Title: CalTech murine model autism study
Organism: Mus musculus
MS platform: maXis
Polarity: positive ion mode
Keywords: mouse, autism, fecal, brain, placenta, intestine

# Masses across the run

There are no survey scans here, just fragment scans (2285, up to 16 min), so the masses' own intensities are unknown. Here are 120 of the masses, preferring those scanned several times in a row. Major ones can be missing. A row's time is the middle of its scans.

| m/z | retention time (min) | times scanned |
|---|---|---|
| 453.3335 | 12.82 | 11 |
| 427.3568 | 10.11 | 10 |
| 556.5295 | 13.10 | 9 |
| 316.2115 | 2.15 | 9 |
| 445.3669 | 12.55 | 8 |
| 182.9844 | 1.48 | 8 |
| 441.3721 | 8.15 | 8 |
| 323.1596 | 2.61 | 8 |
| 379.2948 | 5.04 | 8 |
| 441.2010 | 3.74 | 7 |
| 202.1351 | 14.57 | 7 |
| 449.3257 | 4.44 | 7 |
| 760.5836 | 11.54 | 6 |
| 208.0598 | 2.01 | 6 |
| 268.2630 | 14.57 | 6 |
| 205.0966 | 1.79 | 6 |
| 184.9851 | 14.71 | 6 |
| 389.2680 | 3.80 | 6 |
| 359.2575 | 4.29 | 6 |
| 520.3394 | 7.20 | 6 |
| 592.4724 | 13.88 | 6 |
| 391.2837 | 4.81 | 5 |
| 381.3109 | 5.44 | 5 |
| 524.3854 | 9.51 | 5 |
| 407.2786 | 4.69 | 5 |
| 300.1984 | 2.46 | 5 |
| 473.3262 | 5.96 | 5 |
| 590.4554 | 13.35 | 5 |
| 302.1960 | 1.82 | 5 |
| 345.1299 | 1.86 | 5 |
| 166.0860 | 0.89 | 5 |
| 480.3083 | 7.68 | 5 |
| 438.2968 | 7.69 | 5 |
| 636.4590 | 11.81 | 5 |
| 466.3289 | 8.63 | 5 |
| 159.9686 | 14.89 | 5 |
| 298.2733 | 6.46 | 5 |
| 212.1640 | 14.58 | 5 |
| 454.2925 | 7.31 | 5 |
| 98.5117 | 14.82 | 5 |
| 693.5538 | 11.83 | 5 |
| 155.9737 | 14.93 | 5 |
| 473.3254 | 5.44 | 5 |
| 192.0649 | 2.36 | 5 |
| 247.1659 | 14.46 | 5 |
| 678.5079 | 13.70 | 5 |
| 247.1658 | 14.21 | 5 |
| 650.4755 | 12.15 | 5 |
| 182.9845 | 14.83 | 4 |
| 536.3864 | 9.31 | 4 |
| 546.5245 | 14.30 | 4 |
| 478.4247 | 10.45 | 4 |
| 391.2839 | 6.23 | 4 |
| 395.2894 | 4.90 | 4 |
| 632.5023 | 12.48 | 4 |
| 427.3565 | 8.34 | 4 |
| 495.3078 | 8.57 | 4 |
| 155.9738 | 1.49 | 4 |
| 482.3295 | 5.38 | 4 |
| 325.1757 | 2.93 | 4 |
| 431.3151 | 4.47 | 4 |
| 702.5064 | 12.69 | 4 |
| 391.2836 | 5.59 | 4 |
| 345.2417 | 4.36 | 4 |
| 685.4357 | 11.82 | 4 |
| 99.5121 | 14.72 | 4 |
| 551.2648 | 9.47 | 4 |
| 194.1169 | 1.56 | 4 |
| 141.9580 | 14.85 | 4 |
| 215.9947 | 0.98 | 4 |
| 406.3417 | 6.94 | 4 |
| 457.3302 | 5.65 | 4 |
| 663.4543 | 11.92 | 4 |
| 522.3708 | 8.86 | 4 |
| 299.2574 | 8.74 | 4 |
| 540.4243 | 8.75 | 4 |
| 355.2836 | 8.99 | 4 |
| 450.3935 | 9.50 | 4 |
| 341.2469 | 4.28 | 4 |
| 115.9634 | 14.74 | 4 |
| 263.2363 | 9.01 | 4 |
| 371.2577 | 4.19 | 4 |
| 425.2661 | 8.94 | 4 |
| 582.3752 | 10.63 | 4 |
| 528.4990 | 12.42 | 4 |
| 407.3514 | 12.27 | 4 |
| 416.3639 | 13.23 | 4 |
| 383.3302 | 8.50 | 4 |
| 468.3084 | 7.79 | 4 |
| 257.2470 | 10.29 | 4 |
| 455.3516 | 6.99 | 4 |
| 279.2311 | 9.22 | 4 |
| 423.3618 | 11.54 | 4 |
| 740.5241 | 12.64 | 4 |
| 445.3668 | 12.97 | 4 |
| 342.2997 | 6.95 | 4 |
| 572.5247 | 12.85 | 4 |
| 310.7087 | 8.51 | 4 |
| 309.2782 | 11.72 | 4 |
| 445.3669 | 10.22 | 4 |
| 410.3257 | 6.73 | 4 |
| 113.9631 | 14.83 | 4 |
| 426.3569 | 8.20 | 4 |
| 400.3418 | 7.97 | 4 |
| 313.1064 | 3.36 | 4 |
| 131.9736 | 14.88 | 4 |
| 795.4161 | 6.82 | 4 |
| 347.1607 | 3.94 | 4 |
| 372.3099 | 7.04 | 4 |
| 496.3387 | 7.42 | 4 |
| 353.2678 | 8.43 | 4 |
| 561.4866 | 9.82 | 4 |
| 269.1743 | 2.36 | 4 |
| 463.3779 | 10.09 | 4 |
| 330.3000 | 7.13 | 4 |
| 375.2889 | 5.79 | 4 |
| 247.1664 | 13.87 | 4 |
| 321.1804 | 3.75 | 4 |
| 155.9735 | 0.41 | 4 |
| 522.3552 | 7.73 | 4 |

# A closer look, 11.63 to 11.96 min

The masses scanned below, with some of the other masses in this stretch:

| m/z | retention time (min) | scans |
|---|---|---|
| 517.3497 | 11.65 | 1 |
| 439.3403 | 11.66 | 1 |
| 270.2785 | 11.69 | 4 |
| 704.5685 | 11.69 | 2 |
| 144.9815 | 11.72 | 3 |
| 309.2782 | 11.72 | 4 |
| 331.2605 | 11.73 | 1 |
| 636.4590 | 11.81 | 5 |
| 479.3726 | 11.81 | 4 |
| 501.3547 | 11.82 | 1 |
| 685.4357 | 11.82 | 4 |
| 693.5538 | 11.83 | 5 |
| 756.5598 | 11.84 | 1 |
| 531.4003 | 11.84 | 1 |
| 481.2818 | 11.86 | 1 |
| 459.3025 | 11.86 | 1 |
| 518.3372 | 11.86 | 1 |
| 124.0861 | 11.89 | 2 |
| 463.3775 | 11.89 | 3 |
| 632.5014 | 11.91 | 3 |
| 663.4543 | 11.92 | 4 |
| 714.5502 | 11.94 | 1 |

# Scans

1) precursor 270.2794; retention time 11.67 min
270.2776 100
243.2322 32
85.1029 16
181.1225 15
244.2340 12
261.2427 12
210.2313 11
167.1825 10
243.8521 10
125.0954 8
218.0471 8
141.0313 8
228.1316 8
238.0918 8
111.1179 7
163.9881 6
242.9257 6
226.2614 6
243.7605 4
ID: Best ion formula, uncertain: C17H36NO+. A better scan would help confirm this.

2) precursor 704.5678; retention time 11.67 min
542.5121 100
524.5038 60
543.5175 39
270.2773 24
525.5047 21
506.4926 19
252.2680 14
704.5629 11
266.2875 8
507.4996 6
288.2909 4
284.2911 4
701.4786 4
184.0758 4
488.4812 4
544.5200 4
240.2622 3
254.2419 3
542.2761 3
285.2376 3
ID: Likely formula C39H77NO9 ([M+H]+, ion C39H78NO9+). Class: Sphingolipids.
Annotated peaks: 704.5629: C39H78NO9+ precursor; 542.5121: C33H68NO4+ loss of C6H10O5; 270.2773: C17H36NO+; 252.2680: C17H34N+

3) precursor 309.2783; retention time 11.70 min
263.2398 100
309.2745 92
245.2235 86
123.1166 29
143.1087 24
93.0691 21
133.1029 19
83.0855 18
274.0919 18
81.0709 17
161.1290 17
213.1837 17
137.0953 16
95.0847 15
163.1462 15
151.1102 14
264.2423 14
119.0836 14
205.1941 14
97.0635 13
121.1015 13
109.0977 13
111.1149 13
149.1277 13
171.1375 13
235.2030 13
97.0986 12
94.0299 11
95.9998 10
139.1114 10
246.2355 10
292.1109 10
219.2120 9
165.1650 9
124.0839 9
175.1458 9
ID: By mass alone: 171.1375 C10H19O2+, 139.1114 C9H15O+, 137.0953 C9H13O+, 123.1166 C9H15+, 95.0847 C7H11+, 93.0691 C7H9+, 83.0855 C6H11+. No formula scored well. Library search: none.

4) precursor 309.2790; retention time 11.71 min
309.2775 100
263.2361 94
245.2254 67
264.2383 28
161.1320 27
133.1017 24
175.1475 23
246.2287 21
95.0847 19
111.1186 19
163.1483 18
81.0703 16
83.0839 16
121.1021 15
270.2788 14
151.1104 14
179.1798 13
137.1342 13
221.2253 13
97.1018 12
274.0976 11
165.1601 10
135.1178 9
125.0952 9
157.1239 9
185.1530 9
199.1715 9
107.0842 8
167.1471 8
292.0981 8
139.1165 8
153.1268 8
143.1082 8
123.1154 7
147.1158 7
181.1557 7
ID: Tentatively the lipid FA 18:2 ethyl ester (C20H36O2, [M+H]+). A better scan would help confirm this.
Annotated peaks: 309.2775: C20H37O2+ precursor; 263.2361: C18H31O+ loss of C2H6O; 245.2254: C18H29+; 221.2253: C16H29+ loss of C4H8O2; 185.1530: C11H21O2+ loss of C9H16; 161.1320: C12H17+; 153.1268: C10H17O+ loss of C10H20O; 151.1104: C10H15O+ loss of C10H22O; 147.1158: C11H15+; 125.0952: C8H13O+ loss of C12H24O; 123.1154: C9H15+ loss of C11H22O2; 107.0842: C8H11+; 95.0847: C7H11+; 81.0703: C6H9+

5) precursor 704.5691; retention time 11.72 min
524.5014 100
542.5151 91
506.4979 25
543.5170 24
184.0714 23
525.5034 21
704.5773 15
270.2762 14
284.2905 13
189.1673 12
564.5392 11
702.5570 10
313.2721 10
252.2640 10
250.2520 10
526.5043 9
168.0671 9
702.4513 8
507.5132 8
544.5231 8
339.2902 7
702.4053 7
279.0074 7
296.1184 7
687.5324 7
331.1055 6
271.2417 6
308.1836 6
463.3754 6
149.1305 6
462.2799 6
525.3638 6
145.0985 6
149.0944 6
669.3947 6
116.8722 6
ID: Mass differences fit C6H10O5 to 542.5151. No formula scored well. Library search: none.

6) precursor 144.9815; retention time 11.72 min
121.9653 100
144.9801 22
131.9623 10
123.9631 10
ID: Likely inorganic or metal-containing ion.

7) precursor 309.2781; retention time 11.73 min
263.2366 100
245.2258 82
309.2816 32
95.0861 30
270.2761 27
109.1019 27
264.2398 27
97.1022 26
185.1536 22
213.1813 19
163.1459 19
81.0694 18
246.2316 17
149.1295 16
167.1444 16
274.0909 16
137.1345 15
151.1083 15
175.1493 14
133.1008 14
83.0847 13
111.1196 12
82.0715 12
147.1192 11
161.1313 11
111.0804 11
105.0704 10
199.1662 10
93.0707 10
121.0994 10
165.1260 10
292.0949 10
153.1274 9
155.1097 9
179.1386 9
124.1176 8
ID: Composition C20H37O2+; not identified further. A better scan would help confirm this.

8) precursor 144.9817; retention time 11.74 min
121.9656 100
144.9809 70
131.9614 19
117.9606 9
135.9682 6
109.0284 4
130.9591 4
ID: Likely inorganic or metal-containing ion.

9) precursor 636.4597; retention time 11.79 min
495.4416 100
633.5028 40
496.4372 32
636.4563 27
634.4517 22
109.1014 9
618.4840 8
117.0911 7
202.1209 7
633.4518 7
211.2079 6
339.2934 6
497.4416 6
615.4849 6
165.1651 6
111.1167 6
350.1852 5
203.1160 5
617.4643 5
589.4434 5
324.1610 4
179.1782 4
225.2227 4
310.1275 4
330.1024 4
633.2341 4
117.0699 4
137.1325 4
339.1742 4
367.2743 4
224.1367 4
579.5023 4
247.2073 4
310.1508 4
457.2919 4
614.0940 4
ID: Composition C33H67NO8P+; not identified further.

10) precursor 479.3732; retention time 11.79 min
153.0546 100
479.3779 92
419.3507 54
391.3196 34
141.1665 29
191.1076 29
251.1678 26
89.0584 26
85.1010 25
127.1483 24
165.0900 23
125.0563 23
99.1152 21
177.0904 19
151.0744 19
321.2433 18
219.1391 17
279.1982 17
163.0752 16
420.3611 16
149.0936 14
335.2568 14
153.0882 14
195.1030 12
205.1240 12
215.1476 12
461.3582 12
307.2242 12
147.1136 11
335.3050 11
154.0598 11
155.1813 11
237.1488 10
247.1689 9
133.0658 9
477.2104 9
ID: Mass differences fit C2H4O2 to 419.3507. By mass alone: 85.1010 C6H13+. No formula scored well. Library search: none.

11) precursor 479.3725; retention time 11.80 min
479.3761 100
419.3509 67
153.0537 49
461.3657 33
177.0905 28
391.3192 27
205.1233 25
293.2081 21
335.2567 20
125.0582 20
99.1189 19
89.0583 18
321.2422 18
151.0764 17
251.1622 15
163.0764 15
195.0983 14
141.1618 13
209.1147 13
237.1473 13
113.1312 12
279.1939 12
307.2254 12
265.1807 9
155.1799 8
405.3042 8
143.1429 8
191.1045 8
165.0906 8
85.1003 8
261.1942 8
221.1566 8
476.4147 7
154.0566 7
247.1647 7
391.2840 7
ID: Mass differences fit C2H4O2 to 419.3509. By mass alone: 165.0906 C10H13O2+, 153.0537 C8H9O3+, 85.1003 C6H13+. No formula scored well. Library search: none.

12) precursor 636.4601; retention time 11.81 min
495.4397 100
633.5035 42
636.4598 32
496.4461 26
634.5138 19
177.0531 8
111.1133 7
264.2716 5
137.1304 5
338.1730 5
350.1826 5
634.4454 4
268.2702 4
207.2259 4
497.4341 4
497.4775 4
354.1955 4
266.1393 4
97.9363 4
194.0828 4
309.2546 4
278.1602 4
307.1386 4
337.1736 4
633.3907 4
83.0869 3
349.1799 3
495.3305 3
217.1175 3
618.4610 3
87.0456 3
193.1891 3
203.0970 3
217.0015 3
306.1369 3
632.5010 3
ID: Level 3: PE 28:0 | C33H66NO8P | [M+H]+.
Annotated peaks: 636.4598: C33H67NO8P+ precursor; 495.4397: C31H59O4+ loss of C2H8NO4P; 177.0531: C10H9O3+

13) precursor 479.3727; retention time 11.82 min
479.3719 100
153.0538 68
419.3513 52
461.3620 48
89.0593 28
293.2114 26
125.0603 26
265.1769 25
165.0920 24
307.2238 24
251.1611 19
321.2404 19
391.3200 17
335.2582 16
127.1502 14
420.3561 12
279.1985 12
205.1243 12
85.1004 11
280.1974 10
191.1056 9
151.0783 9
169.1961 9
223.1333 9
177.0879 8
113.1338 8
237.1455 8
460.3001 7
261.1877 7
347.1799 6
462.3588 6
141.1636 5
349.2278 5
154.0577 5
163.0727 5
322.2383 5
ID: Likely formula C29H50O5 ([M+H]+, ion C29H51O5+).

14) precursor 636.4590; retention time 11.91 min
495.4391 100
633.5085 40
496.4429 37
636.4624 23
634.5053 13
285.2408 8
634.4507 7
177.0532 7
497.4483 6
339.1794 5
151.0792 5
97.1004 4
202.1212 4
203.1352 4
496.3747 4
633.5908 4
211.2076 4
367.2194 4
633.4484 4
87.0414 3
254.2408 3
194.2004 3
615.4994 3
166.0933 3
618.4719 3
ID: Lipid: PE 28:0 (C33H66NO8P, [M+H]+). Only the total of carbons and double bonds is known.
Annotated peaks: 636.4624: C33H67NO8P+ precursor; 495.4391: C31H59O4+ loss of C2H8NO4P; 285.2408: C17H33O3+; 202.1212: C13H16NO+; 177.0532: C10H9O3+; 97.1004: C7H13+

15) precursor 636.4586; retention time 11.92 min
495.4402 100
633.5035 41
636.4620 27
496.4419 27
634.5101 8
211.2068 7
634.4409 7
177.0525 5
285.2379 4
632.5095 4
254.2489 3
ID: Level 3: PE 28:0 | C33H66NO8P | [M+H]+. Sum composition; the individual chains are not resolved.

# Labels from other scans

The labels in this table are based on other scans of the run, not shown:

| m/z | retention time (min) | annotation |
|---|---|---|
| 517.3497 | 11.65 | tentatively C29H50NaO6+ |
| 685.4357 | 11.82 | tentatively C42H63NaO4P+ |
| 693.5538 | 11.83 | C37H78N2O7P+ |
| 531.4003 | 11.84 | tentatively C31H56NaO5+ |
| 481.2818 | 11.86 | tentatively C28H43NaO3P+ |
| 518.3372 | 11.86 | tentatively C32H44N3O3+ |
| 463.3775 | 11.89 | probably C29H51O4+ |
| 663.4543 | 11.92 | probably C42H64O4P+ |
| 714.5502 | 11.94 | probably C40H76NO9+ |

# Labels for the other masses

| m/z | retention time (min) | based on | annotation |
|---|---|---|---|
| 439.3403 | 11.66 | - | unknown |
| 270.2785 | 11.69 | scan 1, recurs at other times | tentatively C17H36NO+ (perhaps background, or a peak's tail) |
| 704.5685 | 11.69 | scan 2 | probably C39H77NO9 [M+H]+ |
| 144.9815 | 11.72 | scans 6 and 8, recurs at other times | probably an inorganic or metal-containing ion (perhaps background, or a peak's tail) |
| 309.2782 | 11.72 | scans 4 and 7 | tentatively FA 18:2 ethyl ester, C20H36O2 [M+H]+ |
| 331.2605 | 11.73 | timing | probably [M+Na]+ of the molecule that gives 309.2782 (tentatively FA 18:2 ethyl ester) |
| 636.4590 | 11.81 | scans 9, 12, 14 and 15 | PE 28:0, C33H66NO8P [M+H]+ |
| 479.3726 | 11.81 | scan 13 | probably C29H50O5 [M+H]+ |
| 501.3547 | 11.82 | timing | probably [M+Na]+ of the molecule that gives 479.3726 (C29H50O5) |
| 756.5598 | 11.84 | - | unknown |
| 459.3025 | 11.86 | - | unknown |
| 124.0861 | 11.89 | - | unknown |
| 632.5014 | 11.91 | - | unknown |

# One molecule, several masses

- At 11.72 min, 2 masses probably come from one molecule, tentatively FA 18:2 ethyl ester (C20H36O2): 309.2782 [M+H]+ and 331.2605 [M+Na]+.
- At 11.81 min, 2 masses probably come from one molecule, C29H50O5: 479.3726 [M+H]+ and 501.3547 [M+Na]+.